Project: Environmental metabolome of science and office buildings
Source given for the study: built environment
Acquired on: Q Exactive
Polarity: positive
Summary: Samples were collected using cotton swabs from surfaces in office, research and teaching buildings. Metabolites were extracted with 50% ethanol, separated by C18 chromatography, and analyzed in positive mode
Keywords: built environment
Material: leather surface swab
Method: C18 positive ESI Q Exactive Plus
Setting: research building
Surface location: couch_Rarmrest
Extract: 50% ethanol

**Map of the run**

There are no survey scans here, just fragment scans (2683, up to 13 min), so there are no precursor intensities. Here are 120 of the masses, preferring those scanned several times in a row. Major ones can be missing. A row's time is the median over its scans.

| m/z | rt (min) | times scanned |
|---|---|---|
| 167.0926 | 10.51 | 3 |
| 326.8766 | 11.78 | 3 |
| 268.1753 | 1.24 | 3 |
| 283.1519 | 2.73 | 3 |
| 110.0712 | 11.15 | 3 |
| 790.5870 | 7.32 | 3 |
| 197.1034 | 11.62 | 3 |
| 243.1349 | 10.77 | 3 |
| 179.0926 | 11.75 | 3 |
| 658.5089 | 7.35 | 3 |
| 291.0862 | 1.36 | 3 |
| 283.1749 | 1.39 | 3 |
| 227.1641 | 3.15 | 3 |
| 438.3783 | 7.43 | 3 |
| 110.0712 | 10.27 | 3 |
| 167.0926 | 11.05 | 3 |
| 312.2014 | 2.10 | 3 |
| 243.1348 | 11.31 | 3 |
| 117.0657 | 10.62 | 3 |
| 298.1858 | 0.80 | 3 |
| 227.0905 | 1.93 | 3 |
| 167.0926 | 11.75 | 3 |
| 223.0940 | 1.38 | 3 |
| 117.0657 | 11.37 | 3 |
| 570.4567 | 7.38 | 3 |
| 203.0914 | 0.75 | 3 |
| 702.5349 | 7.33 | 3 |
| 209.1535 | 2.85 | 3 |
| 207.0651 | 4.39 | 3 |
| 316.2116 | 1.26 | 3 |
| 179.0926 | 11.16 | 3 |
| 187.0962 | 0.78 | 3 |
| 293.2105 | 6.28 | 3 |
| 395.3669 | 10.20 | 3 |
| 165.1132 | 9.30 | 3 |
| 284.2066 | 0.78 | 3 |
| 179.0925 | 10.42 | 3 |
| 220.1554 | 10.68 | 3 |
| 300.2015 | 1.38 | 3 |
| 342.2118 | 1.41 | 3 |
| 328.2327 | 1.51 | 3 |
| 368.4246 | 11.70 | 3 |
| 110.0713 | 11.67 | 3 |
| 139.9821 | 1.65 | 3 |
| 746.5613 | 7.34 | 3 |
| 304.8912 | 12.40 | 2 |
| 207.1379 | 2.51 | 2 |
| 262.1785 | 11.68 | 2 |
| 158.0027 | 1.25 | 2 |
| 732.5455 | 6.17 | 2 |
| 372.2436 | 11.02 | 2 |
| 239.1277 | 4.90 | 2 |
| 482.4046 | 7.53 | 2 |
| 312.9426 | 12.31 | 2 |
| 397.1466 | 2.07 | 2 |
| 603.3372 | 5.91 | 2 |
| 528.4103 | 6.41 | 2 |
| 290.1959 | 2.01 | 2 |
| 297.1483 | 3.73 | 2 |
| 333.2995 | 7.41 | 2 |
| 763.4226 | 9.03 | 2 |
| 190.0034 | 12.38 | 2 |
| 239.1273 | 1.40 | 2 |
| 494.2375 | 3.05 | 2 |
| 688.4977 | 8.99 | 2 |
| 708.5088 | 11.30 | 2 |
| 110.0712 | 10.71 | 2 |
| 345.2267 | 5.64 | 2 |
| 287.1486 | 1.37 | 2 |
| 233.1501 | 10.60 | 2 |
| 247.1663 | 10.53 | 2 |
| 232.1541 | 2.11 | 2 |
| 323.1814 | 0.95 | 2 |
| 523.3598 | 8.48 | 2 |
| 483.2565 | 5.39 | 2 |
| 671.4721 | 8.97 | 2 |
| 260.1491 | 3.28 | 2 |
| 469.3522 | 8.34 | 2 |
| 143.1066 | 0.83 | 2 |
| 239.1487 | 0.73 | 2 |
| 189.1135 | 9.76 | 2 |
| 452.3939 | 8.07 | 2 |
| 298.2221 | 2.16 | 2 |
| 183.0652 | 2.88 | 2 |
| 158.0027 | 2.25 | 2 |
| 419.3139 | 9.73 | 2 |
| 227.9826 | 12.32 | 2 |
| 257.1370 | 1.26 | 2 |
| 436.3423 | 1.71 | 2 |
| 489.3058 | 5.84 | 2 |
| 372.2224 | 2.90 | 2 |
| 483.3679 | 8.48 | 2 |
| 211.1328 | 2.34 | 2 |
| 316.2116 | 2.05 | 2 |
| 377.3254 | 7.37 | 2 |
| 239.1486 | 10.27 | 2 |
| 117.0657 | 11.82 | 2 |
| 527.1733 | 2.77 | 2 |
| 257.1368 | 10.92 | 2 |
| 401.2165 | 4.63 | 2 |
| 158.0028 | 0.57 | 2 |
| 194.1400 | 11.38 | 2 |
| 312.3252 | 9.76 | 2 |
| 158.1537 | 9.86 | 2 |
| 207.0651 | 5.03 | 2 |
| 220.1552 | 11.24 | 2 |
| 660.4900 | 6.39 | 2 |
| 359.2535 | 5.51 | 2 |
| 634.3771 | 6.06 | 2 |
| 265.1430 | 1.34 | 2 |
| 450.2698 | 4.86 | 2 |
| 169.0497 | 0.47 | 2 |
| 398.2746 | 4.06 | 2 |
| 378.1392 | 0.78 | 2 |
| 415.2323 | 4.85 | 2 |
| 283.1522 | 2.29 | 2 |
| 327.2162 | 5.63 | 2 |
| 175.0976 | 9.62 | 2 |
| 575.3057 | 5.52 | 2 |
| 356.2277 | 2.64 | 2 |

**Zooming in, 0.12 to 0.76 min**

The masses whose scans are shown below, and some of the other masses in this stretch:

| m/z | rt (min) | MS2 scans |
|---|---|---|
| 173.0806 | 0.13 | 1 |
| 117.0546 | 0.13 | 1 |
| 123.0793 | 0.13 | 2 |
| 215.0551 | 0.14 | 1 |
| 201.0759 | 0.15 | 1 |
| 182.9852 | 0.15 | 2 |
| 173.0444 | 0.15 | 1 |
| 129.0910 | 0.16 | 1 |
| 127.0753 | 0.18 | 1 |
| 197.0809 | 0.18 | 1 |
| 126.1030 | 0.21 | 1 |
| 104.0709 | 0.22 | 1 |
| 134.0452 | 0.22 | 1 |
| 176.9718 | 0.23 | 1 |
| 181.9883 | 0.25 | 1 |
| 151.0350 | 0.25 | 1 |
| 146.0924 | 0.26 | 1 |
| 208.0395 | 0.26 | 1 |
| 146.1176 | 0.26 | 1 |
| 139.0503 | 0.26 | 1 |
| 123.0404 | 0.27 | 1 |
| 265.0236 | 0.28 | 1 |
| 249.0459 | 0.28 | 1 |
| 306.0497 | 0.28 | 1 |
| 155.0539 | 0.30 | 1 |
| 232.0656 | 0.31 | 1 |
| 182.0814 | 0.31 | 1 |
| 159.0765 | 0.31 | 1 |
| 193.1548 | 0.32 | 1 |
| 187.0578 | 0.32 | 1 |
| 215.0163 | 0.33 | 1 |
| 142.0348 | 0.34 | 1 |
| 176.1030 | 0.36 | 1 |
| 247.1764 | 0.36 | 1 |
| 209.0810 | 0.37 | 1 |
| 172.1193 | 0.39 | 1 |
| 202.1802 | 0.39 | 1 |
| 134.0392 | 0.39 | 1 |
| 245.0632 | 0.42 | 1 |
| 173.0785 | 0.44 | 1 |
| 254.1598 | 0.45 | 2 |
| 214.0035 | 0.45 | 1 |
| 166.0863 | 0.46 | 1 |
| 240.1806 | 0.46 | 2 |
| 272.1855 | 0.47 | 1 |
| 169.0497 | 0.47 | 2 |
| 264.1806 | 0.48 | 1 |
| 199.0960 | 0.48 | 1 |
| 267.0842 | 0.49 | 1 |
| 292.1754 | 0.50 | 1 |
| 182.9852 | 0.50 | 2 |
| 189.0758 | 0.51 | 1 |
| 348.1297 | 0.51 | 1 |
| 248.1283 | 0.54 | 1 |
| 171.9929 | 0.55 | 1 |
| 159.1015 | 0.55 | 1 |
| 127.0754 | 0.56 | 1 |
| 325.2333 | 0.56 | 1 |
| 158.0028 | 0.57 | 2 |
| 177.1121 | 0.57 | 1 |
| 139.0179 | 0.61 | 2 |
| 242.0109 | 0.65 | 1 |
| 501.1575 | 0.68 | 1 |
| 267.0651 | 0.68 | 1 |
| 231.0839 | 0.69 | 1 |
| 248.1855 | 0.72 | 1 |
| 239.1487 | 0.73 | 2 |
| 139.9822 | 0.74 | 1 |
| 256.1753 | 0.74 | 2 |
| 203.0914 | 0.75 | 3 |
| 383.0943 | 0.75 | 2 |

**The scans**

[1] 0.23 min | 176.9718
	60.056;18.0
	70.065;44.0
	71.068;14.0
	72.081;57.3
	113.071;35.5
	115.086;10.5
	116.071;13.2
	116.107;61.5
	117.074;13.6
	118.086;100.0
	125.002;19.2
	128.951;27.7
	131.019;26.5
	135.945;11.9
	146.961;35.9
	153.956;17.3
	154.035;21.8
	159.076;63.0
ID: Reads as iron adduct ion (FeC3H7NO4+). This scan alone may not settle the call.

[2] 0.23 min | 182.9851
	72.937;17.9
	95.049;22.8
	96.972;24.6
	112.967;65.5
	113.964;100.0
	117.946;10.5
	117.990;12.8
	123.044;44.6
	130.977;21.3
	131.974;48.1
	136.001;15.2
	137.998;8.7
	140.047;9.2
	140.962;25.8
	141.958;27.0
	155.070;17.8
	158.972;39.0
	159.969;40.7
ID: Reads as iron adduct ion (FeC5H7N2O2+).

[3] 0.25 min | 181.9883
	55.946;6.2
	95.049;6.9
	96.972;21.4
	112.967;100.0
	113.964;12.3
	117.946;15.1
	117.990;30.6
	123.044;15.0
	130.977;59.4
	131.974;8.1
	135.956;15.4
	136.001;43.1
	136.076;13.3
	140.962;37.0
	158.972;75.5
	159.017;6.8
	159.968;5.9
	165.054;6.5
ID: Reads as inorganic or metal-containing ion. This scan alone may not settle the call.

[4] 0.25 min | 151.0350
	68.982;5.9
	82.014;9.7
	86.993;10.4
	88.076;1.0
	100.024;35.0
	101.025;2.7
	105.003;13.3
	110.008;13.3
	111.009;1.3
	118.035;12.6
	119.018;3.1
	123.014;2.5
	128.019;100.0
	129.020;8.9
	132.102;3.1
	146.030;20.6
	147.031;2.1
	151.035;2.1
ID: Reads as magnesium adduct ion (MgC5H7N2O2+).

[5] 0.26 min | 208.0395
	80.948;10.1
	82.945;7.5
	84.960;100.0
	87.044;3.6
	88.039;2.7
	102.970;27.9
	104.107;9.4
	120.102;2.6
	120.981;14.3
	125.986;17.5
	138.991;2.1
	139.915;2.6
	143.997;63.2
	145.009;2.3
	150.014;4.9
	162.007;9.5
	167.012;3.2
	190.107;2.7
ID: Reads as calcium adduct ion (CaC7H10N3O2+).

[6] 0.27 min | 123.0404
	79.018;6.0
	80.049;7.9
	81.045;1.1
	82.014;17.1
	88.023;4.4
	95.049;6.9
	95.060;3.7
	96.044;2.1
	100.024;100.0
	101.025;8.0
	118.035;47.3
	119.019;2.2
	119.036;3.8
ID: Reads as magnesium adduct ion (MgC4H7N2O+).

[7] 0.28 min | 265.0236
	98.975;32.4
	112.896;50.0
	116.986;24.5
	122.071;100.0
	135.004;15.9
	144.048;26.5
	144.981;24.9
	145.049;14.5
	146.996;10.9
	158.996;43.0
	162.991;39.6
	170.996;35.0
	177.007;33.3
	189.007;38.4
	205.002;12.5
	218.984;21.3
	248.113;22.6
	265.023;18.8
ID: Reads as calcium adduct ion (CaC7H13O8+). This scan alone may not settle the call.

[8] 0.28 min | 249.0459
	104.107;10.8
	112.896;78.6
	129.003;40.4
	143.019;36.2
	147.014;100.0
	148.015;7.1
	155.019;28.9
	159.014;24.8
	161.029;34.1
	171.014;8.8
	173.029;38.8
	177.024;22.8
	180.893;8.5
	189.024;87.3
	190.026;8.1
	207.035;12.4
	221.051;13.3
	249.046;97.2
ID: Neutral losses: CO to 221.051, C2H2O to 207.035, C2H4O2 to 189.024. No confident formula. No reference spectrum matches.

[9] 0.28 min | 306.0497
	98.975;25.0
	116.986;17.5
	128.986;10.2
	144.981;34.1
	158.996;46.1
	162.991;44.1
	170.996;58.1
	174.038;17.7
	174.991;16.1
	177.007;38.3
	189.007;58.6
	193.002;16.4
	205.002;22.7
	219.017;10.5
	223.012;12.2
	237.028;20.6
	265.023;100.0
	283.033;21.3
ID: Reads as metal adduct ion.

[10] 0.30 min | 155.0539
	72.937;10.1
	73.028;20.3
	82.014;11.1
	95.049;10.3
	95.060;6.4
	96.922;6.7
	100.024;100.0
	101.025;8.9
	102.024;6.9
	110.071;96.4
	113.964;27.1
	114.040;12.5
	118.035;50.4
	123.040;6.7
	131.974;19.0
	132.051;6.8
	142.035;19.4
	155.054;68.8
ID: C3H8N4NaO2+; most likely C3H8N4O2 as [M+Na]+. No structure assigned. Much of the strong signal is not assigned to this ion.

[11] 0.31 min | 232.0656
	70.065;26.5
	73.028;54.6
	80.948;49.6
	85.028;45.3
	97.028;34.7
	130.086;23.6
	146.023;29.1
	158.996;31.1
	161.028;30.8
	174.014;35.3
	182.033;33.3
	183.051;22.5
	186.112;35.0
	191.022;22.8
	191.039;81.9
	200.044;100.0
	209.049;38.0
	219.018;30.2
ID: Small ions: 130.086 C6H12NO2+, 97.028 C5H5O2+, 85.028 C4H5O2+, 73.028 C3H5O2+, 70.065 C4H8N+. Commonly read as 70.065 (proline immonium), though other structures fit. No confident formula. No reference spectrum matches.

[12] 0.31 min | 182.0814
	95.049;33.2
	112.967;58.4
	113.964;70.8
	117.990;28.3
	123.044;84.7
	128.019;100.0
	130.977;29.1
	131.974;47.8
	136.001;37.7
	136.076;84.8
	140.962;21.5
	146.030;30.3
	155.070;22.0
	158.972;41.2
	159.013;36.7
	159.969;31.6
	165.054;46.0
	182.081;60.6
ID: [M+H]+ of C9H11NO3, probably Tyrosine, NC(Cc1ccc(O)cc1)C(=O)O. Much of the strong signal is not assigned to this ion.

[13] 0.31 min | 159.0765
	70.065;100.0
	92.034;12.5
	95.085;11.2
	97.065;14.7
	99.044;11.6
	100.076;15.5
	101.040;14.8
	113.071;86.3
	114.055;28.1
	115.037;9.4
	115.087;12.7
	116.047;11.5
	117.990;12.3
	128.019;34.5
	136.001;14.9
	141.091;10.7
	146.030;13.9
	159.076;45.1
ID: C6H11N2O3+; most likely C6H10N2O3 as [M+H]+. No structure assigned.
Fragment ions: m/z 159.076 C6H11N2O3+ precursor | m/z 115.087 C5H11N2O+ (CO2 lost) | m/z 114.055 C5H8NO2+ (CH3NO lost) | m/z 113.071 C5H9N2O+ (CH2O2 lost) | m/z 100.076 C5H10NO+ (CHNO2 lost) | m/z 99.044 C5H7O2+ (CH4N2O lost) | m/z 92.034 C2H6NO3+ (C4H5N lost) | m/z 70.065 C4H8N+ (C2H3NO3 lost)

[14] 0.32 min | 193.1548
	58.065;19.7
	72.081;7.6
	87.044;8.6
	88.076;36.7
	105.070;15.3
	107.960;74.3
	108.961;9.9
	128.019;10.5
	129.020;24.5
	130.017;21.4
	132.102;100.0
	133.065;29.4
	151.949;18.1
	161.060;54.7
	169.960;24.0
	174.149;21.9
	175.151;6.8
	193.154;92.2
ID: Small ions: 132.102 C6H14NO2+, 88.076 C4H10NO+, 72.081 C4H10N+, 58.065 C3H8N+. No confident formula. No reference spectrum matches.

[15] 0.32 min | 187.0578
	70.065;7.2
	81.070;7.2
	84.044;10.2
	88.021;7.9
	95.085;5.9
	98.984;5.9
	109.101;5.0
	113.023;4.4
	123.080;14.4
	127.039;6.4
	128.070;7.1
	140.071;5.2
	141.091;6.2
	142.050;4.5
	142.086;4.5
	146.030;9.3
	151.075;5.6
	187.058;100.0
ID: Small ions: 142.050 C6H8NO3+, 113.023 C5H5O3+, 84.044 C4H6NO+. Commonly read as 84.044 (glutamate or glutamine fragment), though other structures fit. No confident formula. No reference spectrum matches.

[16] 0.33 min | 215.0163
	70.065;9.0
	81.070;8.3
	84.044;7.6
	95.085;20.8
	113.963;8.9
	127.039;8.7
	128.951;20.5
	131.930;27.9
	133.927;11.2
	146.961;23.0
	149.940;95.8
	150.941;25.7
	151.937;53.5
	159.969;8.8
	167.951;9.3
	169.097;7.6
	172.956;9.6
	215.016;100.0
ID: Tentative composition C6H8NaO7+. This scan alone may not settle the call. Much of the strong signal is not assigned to this ion.

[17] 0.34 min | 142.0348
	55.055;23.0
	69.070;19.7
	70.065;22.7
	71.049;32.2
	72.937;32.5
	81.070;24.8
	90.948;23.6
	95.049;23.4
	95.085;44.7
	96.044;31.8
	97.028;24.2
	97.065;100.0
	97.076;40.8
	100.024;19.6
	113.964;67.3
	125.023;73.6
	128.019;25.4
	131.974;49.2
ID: Neutral losses: C2H2O to 100.024. No confident formula. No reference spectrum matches.

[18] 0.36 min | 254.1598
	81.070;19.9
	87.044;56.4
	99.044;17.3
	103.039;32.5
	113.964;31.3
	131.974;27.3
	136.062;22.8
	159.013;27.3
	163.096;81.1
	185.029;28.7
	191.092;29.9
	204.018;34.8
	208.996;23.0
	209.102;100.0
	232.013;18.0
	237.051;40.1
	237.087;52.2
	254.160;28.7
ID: Tentative composition C10H24NO6+.
Fragment ions: m/z 254.160 C10H24NO6+ precursor | m/z 209.102 C8H17O6+ (C2H7N lost) | m/z 191.092 C8H15O5+ | m/z 163.096 C7H15O4+ (C3H9NO2 lost) | m/z 103.039 C4H7O3+ | m/z 99.044 C5H7O2+ | m/z 87.044 C4H7O2+ | m/z 81.070 C6H9+

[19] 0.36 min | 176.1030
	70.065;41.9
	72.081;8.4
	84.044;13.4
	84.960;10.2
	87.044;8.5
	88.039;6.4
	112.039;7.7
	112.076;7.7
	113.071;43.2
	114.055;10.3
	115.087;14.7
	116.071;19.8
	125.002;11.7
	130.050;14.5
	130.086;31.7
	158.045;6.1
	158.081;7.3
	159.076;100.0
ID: [M+H]+ of C6H13N3O3, probably Citrulline, NC(=O)NCCCC(N)C(=O)O.
Fragment ions: m/z 159.076 C6H11N2O3+ (NH3 lost) | m/z 130.050 C5H8NO3+ (CH6N2 lost) | m/z 116.071 C5H10NO2+ (CH4N2O lost) | m/z 115.087 C5H11N2O+ (CH3NO2 lost) | m/z 114.055 C5H8NO2+ (CH6N2O lost) | m/z 113.071 C5H9N2O+ (CH5NO2 lost) | m/z 112.039 C5H6NO2+ | m/z 88.039 C3H6NO2+ (C3H8N2O lost) | m/z 87.044 C4H7O2+ (C2H7N3O lost) | m/z 84.044 C4H6NO+ (C2H8N2O2 lost) | m/z 72.081 C4H10N+ (C2H4N2O3 lost) | m/z 70.065 C4H8N+ (C2H6N2O3 lost)
Chance of each structure for C6H13N3O3 [M+H]+: 0.82 Citrulline, NC(=O)NCCCC(N)C(=O)O | 0.18 other

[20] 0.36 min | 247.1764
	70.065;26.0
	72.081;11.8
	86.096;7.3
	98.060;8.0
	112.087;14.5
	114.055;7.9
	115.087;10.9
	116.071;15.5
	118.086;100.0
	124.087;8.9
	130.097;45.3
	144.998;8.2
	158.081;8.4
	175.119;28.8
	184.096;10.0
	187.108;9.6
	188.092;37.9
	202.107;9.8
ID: Small ions: 158.081 C7H12NO3+, 130.097 C5H12N3O+, 118.086 C5H12NO2+, 116.071 C5H10NO2+, 115.087 C5H11N2O+, 114.055 C5H8NO2+, 112.087 C5H10N3+, 98.060 C5H8NO+, 86.096 C5H12N+, 72.081 C4H10N+, 70.065 C4H8N+. Commonly read as 70.065 (proline immonium), though other structures fit. No confident formula. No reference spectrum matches.

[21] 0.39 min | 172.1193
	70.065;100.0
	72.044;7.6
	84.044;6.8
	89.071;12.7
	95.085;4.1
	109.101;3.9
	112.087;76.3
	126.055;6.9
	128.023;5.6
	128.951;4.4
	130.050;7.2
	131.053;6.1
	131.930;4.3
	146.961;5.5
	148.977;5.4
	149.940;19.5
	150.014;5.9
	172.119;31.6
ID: C6H14N5O+; most likely C6H13N5O as [M+H]+. No structure assigned.
Fragment ions: m/z 172.119 C6H14N5O+ precursor | m/z 112.087 C5H10N3+ (CH4N2O lost) | m/z 89.071 C3H9N2O+ (C3H5N3 lost) | m/z 84.044 C4H6NO+ (C2H8N4 lost) | m/z 72.044 C3H6NO+ (C3H8N4 lost) | m/z 70.065 C4H8N+ (C2H6N4O lost)

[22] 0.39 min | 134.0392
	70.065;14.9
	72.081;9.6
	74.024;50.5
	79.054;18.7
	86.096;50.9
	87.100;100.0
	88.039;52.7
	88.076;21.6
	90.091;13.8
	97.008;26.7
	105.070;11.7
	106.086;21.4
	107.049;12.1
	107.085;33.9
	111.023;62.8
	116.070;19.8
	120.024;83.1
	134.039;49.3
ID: No confident formula. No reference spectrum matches.

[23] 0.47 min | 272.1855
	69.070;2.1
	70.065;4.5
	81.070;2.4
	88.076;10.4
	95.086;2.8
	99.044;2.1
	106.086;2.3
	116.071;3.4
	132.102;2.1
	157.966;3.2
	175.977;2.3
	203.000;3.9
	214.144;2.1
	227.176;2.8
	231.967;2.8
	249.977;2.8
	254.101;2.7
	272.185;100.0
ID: Tentative composition C14H26NO4+.
Fragment ions: m/z 272.185 C14H26NO4+ precursor | m/z 214.144 C11H20NO3+ (C3H6O lost) | m/z 132.102 C6H14NO2+ (C8H12O2 lost) | m/z 116.071 C5H10NO2+ (C9H16O2 lost) | m/z 106.086 C4H12NO2+ (C10H14O2 lost) | m/z 99.044 C5H7O2+ (C9H19NO2 lost) | m/z 95.086 C7H11+ (C7H15NO4 lost) | m/z 88.076 C4H10NO+ (C10H16O3 lost) | m/z 81.070 C6H9+ (C8H17NO4 lost) | m/z 70.065 C4H8N+ | m/z 69.070 C5H9+

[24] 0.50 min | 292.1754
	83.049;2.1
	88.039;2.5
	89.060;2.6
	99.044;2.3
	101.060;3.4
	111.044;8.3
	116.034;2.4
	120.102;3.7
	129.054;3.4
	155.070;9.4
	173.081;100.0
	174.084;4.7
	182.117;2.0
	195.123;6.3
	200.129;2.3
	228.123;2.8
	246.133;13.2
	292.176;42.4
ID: The ion is C13H26NO6+.
Fragment ions: m/z 292.176 C13H26NO6+ precursor | m/z 246.133 C11H20NO5+ (C2H6O lost) | m/z 195.123 C8H19O5+ (C5H7NO lost) | m/z 173.081 C8H13O4+ (C5H13NO2 lost) | m/z 155.070 C8H11O3+ | m/z 111.044 C6H7O2+

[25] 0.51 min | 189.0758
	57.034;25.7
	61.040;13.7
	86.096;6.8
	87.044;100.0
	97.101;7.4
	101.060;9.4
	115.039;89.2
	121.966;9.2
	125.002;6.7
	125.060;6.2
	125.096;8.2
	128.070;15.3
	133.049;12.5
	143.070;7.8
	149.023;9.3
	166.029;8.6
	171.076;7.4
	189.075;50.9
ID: The ion is C8H13O5+.
Fragment ions: m/z 189.075 C8H13O5+ precursor | m/z 143.070 C7H11O3+ (CH2O2 lost) | m/z 133.049 C5H9O4+ (C3H4O lost) | m/z 125.060 C7H9O2+ (CH2O2 + H2O lost) | m/z 115.039 C5H7O3+ (C3H6O2 lost) | m/z 101.060 C5H9O2+ (C3H4O3 lost) | m/z 87.044 C4H7O2+ (C4H6O3 lost) | m/z 57.034 C3H5O+ (C5H8O4 lost)

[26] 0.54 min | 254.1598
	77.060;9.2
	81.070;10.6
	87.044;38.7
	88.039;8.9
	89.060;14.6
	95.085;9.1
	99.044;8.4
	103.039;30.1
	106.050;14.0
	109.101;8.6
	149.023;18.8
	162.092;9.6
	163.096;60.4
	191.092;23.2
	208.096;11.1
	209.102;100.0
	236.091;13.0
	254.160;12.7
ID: Tentative composition C10H24NO6+. This scan alone may not settle the call.
Fragment ions: m/z 254.160 C10H24NO6+ precursor | m/z 209.102 C8H17O6+ (C2H7N lost) | m/z 191.092 C8H15O5+ | m/z 163.096 C7H15O4+ (C3H9NO2 lost) | m/z 109.101 C8H13+ | m/z 106.050 C3H8NO3+ (C7H16O3 lost) | m/z 103.039 C4H7O3+ | m/z 99.044 C5H7O2+ | m/z 95.085 C7H11+ | m/z 89.060 C4H9O2+ (C6H15NO4 lost) | m/z 88.039 C3H6NO2+ | m/z 87.044 C4H7O2+ | m/z 81.070 C6H9+ | m/z 77.060 C3H9O2+ (C7H15NO4 lost)

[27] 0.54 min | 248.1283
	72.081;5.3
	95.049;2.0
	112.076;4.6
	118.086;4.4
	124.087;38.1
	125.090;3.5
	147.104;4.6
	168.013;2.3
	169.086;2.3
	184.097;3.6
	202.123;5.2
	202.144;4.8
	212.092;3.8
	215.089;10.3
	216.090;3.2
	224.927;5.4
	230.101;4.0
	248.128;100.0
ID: Neutral losses: CH2O2 to 202.123. Small ions: 169.086 C9H13O3+, 124.087 C6H10N3+, 112.076 C6H10NO+, 95.049 C6H7O+, 72.081 C4H10N+. No confident formula. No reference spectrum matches.

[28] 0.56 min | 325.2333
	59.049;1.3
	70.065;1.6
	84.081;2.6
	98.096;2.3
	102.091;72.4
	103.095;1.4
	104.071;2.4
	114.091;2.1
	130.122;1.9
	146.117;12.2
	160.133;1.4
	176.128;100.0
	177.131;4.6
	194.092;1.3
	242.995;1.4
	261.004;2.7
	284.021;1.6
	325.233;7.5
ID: Small ions: 146.117 C7H16NO2+, 102.091 C5H12NO+. No confident formula. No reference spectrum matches.

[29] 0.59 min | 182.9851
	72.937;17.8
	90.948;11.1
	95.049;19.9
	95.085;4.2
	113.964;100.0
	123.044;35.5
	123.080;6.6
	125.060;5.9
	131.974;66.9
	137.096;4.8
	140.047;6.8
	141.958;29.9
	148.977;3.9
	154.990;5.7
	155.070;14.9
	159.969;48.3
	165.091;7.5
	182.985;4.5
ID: Reads as iron adduct ion (FeC5H7N2O2+).

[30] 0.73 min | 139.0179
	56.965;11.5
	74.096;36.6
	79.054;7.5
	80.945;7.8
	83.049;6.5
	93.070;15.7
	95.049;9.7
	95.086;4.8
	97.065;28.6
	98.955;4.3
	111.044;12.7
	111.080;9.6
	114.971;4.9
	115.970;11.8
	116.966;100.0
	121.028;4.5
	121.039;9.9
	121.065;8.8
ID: No confident formula. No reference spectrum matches.

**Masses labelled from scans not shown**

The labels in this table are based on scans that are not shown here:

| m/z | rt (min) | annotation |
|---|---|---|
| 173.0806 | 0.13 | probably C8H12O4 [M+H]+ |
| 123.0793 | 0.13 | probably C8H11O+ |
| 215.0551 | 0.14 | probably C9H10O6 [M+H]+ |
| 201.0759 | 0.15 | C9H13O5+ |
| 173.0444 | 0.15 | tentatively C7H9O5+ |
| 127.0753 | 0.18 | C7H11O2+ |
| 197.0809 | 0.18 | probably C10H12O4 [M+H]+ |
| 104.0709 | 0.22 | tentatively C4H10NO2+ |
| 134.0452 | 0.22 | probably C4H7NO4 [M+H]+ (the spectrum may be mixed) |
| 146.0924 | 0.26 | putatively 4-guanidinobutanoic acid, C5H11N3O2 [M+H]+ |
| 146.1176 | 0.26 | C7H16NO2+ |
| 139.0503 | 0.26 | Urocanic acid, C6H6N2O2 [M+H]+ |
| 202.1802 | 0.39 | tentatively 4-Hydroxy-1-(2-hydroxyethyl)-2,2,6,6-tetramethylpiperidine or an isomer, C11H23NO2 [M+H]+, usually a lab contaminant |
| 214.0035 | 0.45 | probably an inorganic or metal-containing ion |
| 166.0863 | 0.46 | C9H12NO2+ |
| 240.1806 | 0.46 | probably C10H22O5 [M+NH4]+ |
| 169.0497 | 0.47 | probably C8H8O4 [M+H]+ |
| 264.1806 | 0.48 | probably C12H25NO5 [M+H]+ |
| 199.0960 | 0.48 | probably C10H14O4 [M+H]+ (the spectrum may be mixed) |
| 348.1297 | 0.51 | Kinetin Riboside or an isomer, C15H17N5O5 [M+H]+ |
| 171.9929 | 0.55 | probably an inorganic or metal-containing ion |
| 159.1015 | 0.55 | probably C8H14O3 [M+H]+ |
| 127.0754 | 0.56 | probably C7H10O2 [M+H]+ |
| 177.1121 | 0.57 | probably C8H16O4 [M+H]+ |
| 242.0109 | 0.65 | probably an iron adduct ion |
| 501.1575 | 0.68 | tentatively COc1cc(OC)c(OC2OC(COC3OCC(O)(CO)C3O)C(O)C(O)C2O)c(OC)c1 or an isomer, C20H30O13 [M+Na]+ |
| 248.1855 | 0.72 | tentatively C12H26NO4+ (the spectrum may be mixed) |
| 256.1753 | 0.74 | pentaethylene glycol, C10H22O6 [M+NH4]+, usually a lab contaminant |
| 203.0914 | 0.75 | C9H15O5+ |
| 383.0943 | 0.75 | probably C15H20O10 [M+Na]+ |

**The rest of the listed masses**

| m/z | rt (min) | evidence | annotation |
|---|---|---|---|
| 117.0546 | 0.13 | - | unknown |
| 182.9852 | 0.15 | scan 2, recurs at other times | probably an iron adduct ion (perhaps background, or a peak's tail) |
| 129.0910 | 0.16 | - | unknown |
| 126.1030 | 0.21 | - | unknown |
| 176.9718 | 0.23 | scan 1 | probably an iron adduct ion |
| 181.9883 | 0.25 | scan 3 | probably an inorganic or metal-containing ion |
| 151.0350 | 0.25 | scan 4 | probably a magnesium adduct ion |
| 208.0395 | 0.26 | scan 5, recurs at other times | probably a calcium adduct ion (perhaps background, or a peak's tail) |
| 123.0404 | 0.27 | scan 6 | probably a magnesium adduct ion |
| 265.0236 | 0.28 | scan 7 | probably a calcium adduct ion |
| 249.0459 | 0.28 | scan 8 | unknown |
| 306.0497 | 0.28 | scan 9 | probably a metal adduct ion |
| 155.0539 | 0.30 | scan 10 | probably C3H8N4O2 [M+Na]+ (the spectrum may be mixed) |
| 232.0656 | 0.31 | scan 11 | unknown |
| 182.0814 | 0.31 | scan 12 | likely Tyrosine, C9H11NO3 [M+H]+ (the spectrum may be mixed) |
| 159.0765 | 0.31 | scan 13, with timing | probably [M+H-NH3]+ of the molecule that gives 176.1030 (likely Citrulline) |
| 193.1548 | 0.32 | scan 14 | unknown |
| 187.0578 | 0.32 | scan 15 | unknown |
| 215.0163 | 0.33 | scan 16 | tentatively C6H8NaO7+ (the spectrum may be mixed) |
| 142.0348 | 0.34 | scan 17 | unknown |
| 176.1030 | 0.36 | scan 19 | likely Citrulline, C6H13N3O3 [M+H]+ |
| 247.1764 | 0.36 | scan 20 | unknown |
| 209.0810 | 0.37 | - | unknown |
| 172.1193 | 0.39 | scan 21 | probably C6H13N5O [M+H]+ |
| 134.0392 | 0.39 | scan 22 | unknown |
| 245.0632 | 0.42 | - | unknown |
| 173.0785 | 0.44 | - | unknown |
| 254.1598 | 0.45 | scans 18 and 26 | tentatively C10H24NO6+ |
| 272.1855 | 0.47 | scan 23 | tentatively C14H26NO4+ |
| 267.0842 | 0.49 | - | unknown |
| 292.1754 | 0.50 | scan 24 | C13H26NO6+ |
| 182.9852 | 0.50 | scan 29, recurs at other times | probably an iron adduct ion (perhaps background, or a peak's tail) |
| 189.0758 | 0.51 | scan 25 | C8H13O5+ |
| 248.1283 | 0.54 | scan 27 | unknown |
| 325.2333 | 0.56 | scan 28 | unknown |
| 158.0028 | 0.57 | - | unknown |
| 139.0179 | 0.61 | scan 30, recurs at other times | unknown (perhaps background, or a peak's tail) |
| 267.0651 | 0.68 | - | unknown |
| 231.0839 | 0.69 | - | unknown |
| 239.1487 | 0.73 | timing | probably [M+H]+ of the molecule that gives 256.1753 (pentaethylene glycol), usually a lab contaminant |
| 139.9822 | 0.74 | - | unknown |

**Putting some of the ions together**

- At 0.36 min, 2 masses probably come from one molecule, likely Citrulline (C6H13N3O3): 176.1030 [M+H]+ and 159.0765 [M+H-NH3]+.
- At 0.74 min, 2 masses probably come from one molecule, pentaethylene glycol (C10H22O6), usually a lab contaminant: 256.1753 [M+NH4]+ and 239.1487 [M+H]+.